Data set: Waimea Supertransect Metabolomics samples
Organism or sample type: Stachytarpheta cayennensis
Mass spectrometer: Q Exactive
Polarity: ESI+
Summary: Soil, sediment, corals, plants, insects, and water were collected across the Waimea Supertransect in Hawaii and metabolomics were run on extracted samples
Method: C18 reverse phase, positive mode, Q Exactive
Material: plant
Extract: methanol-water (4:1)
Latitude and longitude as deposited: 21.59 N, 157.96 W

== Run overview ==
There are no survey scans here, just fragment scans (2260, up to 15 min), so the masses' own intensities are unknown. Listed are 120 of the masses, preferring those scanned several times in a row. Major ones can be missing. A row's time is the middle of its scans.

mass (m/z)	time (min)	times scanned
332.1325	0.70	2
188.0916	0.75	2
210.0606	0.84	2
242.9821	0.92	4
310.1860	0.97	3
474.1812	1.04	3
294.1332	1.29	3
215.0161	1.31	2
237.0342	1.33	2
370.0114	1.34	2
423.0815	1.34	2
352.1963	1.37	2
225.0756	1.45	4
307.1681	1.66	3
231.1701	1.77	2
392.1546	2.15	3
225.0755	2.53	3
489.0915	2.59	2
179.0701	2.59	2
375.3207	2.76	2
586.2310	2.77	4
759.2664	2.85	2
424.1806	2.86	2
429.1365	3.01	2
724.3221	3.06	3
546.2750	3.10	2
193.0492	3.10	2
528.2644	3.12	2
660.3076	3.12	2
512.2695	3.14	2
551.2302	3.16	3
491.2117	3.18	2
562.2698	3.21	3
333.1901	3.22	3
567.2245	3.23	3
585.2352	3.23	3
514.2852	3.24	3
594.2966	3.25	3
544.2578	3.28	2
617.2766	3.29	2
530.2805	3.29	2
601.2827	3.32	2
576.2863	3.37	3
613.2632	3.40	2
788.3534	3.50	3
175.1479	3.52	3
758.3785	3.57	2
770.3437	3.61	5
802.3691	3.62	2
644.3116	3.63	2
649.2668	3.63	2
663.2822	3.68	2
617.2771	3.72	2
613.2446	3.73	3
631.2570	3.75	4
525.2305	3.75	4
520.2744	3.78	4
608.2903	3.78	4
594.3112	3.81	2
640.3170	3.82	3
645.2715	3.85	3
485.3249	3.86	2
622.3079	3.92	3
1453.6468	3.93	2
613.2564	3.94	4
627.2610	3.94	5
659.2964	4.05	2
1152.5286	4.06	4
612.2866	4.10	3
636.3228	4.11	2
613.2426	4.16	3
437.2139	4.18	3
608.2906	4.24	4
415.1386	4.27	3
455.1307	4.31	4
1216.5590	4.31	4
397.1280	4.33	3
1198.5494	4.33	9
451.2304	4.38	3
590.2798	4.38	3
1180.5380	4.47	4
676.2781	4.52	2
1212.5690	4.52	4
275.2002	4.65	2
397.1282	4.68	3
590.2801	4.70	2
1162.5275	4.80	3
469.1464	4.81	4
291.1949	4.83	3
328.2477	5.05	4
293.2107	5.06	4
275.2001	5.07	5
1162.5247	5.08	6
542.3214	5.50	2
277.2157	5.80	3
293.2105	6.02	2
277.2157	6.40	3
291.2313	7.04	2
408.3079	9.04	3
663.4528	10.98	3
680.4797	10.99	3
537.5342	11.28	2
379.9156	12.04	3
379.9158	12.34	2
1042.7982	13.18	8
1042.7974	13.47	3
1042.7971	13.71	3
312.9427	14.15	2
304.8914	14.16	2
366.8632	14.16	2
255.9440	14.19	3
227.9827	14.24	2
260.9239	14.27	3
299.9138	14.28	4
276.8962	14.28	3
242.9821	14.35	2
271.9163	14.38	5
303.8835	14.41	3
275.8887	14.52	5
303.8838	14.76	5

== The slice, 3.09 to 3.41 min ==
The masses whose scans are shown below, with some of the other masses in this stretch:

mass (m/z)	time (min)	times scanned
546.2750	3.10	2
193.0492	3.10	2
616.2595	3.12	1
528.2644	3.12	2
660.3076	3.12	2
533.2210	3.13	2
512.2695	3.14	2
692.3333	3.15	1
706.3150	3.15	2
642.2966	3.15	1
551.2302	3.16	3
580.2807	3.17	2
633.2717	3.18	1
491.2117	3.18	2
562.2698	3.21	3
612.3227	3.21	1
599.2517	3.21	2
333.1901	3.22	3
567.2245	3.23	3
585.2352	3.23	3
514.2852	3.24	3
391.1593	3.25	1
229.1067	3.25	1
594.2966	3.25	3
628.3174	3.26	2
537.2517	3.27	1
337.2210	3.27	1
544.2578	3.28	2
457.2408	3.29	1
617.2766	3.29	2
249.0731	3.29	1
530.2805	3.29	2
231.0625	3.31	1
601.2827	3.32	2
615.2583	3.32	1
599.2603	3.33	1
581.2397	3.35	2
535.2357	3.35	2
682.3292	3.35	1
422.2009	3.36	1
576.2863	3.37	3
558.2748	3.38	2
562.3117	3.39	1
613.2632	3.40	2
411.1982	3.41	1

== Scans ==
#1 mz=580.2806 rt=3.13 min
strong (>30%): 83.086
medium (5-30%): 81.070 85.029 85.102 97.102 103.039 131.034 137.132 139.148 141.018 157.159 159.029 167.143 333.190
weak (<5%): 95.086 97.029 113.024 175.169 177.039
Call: Best ion formula, uncertain: C22H46NO16+.
Peak assignments:
177.039 C6H9O6+
167.143 C11H19O+
159.029 C6H7O5+
157.159 C10H21O+
141.018 C6H5O4+
139.148 C10H19+
137.132 C10H17+
131.034 C5H7O4+
103.039 C4H7O3+
97.102 C7H13+
97.029 C5H5O2+
85.102 C6H13+
85.029 C4H5O2+
83.086 C6H11+
81.070 C6H9+

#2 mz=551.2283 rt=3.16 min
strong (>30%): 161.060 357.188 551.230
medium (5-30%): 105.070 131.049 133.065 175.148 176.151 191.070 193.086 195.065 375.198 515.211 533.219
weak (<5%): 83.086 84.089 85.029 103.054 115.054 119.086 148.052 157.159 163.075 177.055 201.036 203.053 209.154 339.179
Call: Best ion formula, uncertain: C22H40NaO14+. A better scan would help confirm this.
Peak assignments:
551.230 C22H40NaO14+ precursor
533.219 C22H38NaO13+ (H2O lost)
375.198 C16H32NaO8+ (C6H8O6 lost)
357.188 C16H30NaO7+ (C6H10O7 lost)
339.179 C16H28NaO6+
203.053 C6H12NaO6+
195.065 C10H11O4+
193.086 C11H13O3+
191.070 C11H11O3+
175.148 C13H19+
163.075 C10H11O2+
161.060 C10H9O2+
133.065 C9H9O+
131.049 C9H7O+
115.054 C9H7+
105.070 C8H9+
103.054 C8H7+
85.029 C4H5O2+
83.086 C6H11+

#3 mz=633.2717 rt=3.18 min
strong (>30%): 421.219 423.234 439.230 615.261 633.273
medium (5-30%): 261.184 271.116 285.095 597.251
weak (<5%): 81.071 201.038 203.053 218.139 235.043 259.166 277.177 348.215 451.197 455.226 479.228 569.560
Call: Best ion formula, uncertain: C27H46NaO15+. A better scan would help confirm this.
Peak assignments:
633.273 C27H46NaO15+ precursor
615.261 C27H44NaO14+ (H2O lost)
479.228 C25H35O9+
439.230 C21H36NaO8+ (C6H10O7 lost)
423.234 C21H36NaO7+
421.219 C21H34NaO7+
285.095 C11H18NaO7+
277.177 C15H26NaO3+
271.116 C11H20NaO6+
261.184 C15H26NaO2+
235.043 C6H12NaO8+
203.053 C6H12NaO6+
201.038 C6H10NaO6+
81.071 C6H9+

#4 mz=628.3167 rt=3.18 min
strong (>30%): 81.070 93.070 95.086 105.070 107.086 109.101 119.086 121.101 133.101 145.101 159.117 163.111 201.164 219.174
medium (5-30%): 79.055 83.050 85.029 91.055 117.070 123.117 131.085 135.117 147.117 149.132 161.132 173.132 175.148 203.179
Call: Ion C27H50NO15+, likely [M+NH4]+ of C27H46O15; structure open.
Peak assignments:
219.174 C15H23O+
203.179 C15H23+
201.164 C15H21+
175.148 C13H19+
173.132 C13H17+
163.111 C11H15O+
161.132 C12H17+
159.117 C12H15+
149.132 C11H17+
147.117 C11H15+
145.101 C11H13+
135.117 C10H15+
133.101 C10H13+
131.085 C10H11+
123.117 C9H15+
121.101 C9H13+
119.086 C9H11+
117.070 C9H9+
109.101 C8H13+
107.086 C8H11+
105.070 C8H9+
95.086 C7H11+
93.070 C7H9+
91.055 C7H7+
85.029 C4H5O2+
83.050 C5H7O+
81.070 C6H9+
79.055 C6H7+

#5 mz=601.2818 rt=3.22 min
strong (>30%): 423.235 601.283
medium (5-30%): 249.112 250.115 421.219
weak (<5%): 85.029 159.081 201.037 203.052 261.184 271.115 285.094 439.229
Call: Best ion formula, uncertain: C27H46NaO13+.
Peak assignments:
601.283 C27H46NaO13+ precursor
439.229 C21H36NaO8+ (C6H10O5 lost)
423.235 C21H36NaO7+ (C6H10O6 lost)
421.219 C21H34NaO7+ (C6H12O6 lost)
271.115 C11H20NaO6+
249.112 C14H17O4+
203.052 C6H12NaO6+

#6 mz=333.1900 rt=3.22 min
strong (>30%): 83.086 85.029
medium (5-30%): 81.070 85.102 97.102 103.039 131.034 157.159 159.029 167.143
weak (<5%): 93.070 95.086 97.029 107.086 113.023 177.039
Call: Ion C16H29O7+, likely [M+H]+ of C16H28O7; structure open.
Peak assignments:
167.143 C11H19O+ (C5H10O6 lost)
159.029 C6H7O5+ (C10H22O2 lost)
157.159 C10H21O+ (C6H8O6 lost)
131.034 C5H7O4+
107.086 C8H11+
103.039 C4H7O3+
97.102 C7H13+
85.102 C6H13+
85.029 C4H5O2+
83.086 C6H11+
81.070 C6H9+

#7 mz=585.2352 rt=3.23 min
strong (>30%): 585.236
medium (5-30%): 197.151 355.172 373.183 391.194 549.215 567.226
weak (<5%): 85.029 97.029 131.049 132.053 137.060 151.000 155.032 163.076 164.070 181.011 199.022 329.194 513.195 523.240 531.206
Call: Best ion formula, uncertain: C22H42NaO16+. Another ion of the same compound would help confirm this.
Peak assignments:
585.236 C22H42NaO16+ precursor
567.226 C22H40NaO15+ (H2O lost)
391.194 C16H32NaO9+ (C6H10O7 lost)
373.183 C16H30NaO8+
355.172 C16H28NaO7+
329.194 C15H30NaO6+
199.022 C6H8NaO6+
197.151 C10H22NaO2+
163.076 C10H11O2+
155.032 C5H8NaO4+
131.049 C9H7O+
85.029 C4H5O2+

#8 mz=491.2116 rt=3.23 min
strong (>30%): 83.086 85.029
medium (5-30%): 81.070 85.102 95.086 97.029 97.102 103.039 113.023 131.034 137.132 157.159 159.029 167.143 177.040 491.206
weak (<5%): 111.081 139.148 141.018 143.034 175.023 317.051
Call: Best ion formula, uncertain: C22H35O12+.
Peak assignments:
177.040 C6H9O6+
167.143 C11H19O+
159.029 C6H7O5+
157.159 C10H21O+
143.034 C6H7O4+
137.132 C10H17+
131.034 C5H7O4+
113.023 C5H5O3+
111.081 C7H11O+
103.039 C4H7O3+
97.102 C7H13+
97.029 C5H5O2+
95.086 C7H11+
85.102 C6H13+
85.029 C4H5O2+
83.086 C6H11+
81.070 C6H9+

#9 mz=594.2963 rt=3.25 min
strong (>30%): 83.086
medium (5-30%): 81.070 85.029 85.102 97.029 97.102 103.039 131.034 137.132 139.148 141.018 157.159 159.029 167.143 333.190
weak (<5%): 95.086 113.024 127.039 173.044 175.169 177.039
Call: Best ion formula, uncertain: C23H48NO16+. Another ion of the same compound would help confirm this.
Peak assignments:
175.169 C10H23O2+
173.044 C7H9O5+
167.143 C11H19O+
159.029 C6H7O5+
157.159 C10H21O+
141.018 C6H5O4+
139.148 C10H19+
137.132 C10H17+
131.034 C5H7O4+
127.039 C6H7O3+
113.024 C5H5O3+
103.039 C4H7O3+
97.102 C7H13+
97.029 C5H5O2+
95.086 C7H11+
85.102 C6H13+
85.029 C4H5O2+
83.086 C6H11+
81.070 C6H9+

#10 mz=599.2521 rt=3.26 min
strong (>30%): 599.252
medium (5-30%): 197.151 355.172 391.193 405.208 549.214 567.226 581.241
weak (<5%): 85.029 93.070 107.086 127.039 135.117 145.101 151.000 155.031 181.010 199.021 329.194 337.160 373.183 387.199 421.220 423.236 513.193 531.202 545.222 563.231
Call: Ranked ion formulas (unconfirmed): C23H44NaO16+ 0.49. Precursor loses CH4O to 567.226, 2 H2O to 563.231. Small ions: 107.086 C8H11+, 85.029 C4H5O2+.

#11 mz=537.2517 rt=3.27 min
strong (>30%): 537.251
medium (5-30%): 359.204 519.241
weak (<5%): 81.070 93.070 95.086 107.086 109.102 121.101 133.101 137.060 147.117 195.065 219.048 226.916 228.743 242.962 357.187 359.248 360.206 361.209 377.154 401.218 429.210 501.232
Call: Ranked ion formulas (unconfirmed): C25H43N2NaO5PS+ 0.56. If right, neutral C25H43N2O5PS, [M+Na]+. If C25H43N2NaO5PS+: assigned product ions: 519.241 C25H41N2NaO4PS+, 359.204 C22H31O2S+, 107.086 C8H11+, 95.086 C7H11+, 81.070 C6H9+. Precursor loses H2O to 519.241.

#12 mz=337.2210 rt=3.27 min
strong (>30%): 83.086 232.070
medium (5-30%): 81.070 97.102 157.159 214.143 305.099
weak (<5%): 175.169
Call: Best ion formula, uncertain: C16H33O7+. Another ion of the same compound would help confirm this.
Peak assignments:
157.159 C10H21O+ (C6H12O6 lost)
97.102 C7H13+
83.086 C6H11+
81.070 C6H9+

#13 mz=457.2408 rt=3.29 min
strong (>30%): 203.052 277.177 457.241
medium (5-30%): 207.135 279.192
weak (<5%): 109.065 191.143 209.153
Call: Ion C21H38NaO9+, likely [M+Na]+ of C21H38O9; structure open. A better scan would help confirm this.
Peak assignments:
457.241 C21H38NaO9+ precursor
279.192 C15H28NaO3+ (C6H10O6 lost)
277.177 C15H26NaO3+ (C6H12O6 lost)
209.153 C13H21O2+
207.135 C11H20NaO2+
203.052 C6H12NaO6+
191.143 C13H19O+
109.065 C7H9O+

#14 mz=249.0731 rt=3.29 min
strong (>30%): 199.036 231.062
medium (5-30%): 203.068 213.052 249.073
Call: Tentatively Genipin, COC(=O)C1=COC(O)C2C(CO)=CCC12 (C11H14O5, [M+Na]+). Likely class: Prenol lipids.
Ranked candidates for C11H14O5 [M+Na]+:
Genipin, COC(=O)C1=COC(O)C2C(CO)=CCC12, p=0.58
COC(=O)C1=C2CCC(C)=C2C(O)OC1O, p=0.07
other, p=0.35
Peak assignments:
249.073 C11H14NaO5+ precursor
231.062 C11H12NaO4+ (H2O lost)
203.068 C10H12NaO3+ (CH2O2 lost)

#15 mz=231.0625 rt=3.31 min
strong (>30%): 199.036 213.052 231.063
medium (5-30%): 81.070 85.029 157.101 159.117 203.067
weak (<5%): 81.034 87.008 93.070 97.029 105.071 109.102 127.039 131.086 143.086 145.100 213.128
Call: Ion C11H12NaO4+, likely [M+Na]+ of C11H12O4; structure open. A better scan would help confirm this.
Peak assignments:
231.063 C11H12NaO4+ precursor
213.052 C11H10NaO3+ (H2O lost)
203.067 C10H12NaO3+ (CO lost)
199.036 C10H8NaO3+ (CH4O lost)
97.029 C5H5O2+ (C6H7NaO2 lost)
93.070 C7H9+ (C4H3NaO4 lost)
85.029 C4H5O2+ (C7H7NaO2 lost)
81.070 C6H9+ (C5H3NaO4 lost)
81.034 C5H5O+ (C6H7NaO3 lost)

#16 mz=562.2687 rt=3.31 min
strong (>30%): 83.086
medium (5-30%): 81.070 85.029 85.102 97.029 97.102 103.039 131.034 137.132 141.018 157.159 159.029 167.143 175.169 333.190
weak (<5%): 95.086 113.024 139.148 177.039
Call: Ion C22H44NO15+, likely [M+NH4]+ of C22H40O15; structure open.
Peak assignments:
333.190 C16H29O7+
177.039 C6H9O6+
175.169 C10H23O2+
167.143 C11H19O+
159.029 C6H7O5+
157.159 C10H21O+
141.018 C6H5O4+
139.148 C10H19+
137.132 C10H17+
131.034 C5H7O4+
103.039 C4H7O3+
97.102 C7H13+
97.029 C5H5O2+
85.102 C6H13+
85.029 C4H5O2+
83.086 C6H11+
81.070 C6H9+

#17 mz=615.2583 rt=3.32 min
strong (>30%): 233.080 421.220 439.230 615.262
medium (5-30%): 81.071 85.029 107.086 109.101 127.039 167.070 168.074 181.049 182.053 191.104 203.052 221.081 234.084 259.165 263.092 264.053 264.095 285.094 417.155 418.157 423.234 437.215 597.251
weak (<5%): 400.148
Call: Ranked ion formulas (unconfirmed): C33H39F3N2O4P+ 0.47. Small ions: 127.039 C6H7O3+, 109.101 C8H13+, 107.086 C8H11+, 85.029 C4H5O2+, 81.071 C6H9+.

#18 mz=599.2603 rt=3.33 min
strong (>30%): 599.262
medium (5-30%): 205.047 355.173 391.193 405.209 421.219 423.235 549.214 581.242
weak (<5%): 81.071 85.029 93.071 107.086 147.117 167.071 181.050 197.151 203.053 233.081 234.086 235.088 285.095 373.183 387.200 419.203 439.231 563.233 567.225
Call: Small ions: 167.071 C9H11O3+, 147.117 C11H15+, 107.086 C8H11+, 93.071 C7H9+, 85.029 C4H5O2+.

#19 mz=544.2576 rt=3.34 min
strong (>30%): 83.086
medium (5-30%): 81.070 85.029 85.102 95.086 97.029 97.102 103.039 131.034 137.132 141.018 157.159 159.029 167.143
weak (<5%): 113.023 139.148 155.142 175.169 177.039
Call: Best ion formula, uncertain: C22H42NO14+. Another ion of the same compound would help confirm this.
Peak assignments:
175.169 C10H23O2+
167.143 C11H19O+
159.029 C6H7O5+
157.159 C10H21O+
141.018 C6H5O4+
139.148 C10H19+
137.132 C10H17+
131.034 C5H7O4+
103.039 C4H7O3+
97.102 C7H13+
97.029 C5H5O2+
95.086 C7H11+
85.102 C6H13+
85.029 C4H5O2+
83.086 C6H11+
81.070 C6H9+

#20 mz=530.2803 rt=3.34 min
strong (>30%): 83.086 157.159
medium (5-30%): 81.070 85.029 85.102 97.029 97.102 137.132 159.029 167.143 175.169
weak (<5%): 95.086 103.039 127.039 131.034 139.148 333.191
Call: Ion C22H44NO13+, likely [M+NH4]+ of C22H40O13; structure open.
Peak assignments:
175.169 C10H23O2+
167.143 C11H19O+
159.029 C6H7O5+
157.159 C10H21O+
137.132 C10H17+
131.034 C5H7O4+
103.039 C4H7O3+
97.102 C7H13+
97.029 C5H5O2+
85.102 C6H13+
85.029 C4H5O2+
83.086 C6H11+
81.070 C6H9+

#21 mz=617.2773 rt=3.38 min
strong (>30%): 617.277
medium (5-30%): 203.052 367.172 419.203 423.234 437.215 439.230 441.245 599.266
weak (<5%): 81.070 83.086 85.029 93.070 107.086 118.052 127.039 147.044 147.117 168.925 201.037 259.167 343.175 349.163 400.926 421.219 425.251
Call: Ion C27H46NaO14+, likely [M+Na]+ of C27H46O14; structure open.
Peak assignments:
617.277 C27H46NaO14+ precursor
599.266 C27H44NaO13+ (H2O lost)
441.245 C21H38NaO8+ (C6H8O6 lost)
439.230 C21H36NaO8+ (C6H10O6 lost)
437.215 C21H34NaO8+ (C6H12O6 lost)
425.251 C21H38NaO7+ (C6H8O7 lost)
423.234 C21H36NaO7+ (C6H10O7 lost)
421.219 C21H34NaO7+ (C6H12O7 lost)
419.203 C21H32NaO7+ (C6H14O7 lost)
367.172 C17H28NaO7+
349.163 C17H26NaO6+
343.175 C17H27O7+
259.167 C15H24NaO2+
203.052 C6H12NaO6+
201.037 C6H10NaO6+
147.117 C11H15+
147.044 C9H7O2+
127.039 C6H7O3+
107.086 C8H11+
93.070 C7H9+
85.029 C4H5O2+
83.086 C6H11+
81.070 C6H9+

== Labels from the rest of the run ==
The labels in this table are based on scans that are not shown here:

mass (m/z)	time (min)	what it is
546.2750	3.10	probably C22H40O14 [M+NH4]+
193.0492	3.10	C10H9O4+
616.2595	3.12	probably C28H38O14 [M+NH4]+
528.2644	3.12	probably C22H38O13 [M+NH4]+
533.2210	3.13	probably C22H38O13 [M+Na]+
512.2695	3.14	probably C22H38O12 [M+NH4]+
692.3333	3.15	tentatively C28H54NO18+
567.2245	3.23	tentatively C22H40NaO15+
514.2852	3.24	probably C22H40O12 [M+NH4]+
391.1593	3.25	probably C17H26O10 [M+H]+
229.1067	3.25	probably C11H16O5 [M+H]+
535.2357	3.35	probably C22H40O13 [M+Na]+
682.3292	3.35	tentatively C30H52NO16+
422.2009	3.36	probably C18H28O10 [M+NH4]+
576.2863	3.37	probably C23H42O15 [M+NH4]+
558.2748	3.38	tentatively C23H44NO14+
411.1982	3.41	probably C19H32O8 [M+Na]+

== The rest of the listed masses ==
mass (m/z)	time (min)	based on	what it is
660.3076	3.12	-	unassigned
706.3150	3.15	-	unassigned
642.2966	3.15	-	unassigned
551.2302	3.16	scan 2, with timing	probably [M+Na]+ of the molecule that gives 546.2750 (C22H40O14)
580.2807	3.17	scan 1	tentatively C22H46NO16+
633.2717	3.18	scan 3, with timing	probably [M+Na]+ of the molecule that gives 628.3174 (C27H46O15)
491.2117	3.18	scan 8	tentatively C22H35O12+
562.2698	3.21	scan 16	probably C22H40O15 [M+NH4]+
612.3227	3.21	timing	probably [M+NH4]+ of the molecule that gives 617.2766 (C27H46O14)
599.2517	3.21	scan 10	unassigned
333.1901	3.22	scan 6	probably C16H28O7 [M+H]+
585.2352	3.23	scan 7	tentatively C22H42NaO16+
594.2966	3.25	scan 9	tentatively C23H48NO16+
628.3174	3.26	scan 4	probably C27H46O15 [M+NH4]+
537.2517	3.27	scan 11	unassigned
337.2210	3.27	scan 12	tentatively C16H33O7+
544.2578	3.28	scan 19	tentatively C22H42NO14+
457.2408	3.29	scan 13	probably C21H38O9 [M+Na]+
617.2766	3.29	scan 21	probably C27H46O14 [M+Na]+
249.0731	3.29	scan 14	tentatively Genipin, C11H14O5 [M+Na]+
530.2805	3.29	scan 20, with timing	probably [M+NH4]+ of the molecule that gives 535.2357 (C22H40O13)
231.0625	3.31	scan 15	probably C11H12O4 [M+Na]+
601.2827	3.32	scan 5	tentatively C27H46NaO13+
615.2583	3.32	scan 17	unassigned
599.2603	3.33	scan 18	unassigned
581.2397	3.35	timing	probably [M+Na]+ of the molecule that gives 576.2863 (C23H42O15)
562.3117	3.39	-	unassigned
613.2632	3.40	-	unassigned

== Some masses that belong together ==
- At 3.10 min, 2 masses probably come from one molecule, C22H40O14: 546.2750 [M+NH4]+ and 551.2302 [M+Na]+.
- At 3.26 min, 2 masses probably come from one molecule, C27H46O15: 628.3174 [M+NH4]+ and 633.2717 [M+Na]+.
- At 3.29 min, 2 masses probably come from one molecule, C27H46O14: 617.2766 [M+Na]+ and 612.3227 [M+NH4]+.
- At 3.35 min, 2 masses probably come from one molecule, C22H40O13: 535.2357 [M+Na]+ and 530.2805 [M+NH4]+.
- At 3.37 min, 2 masses probably come from one molecule, C23H42O15: 576.2863 [M+NH4]+ and 581.2397 [M+Na]+.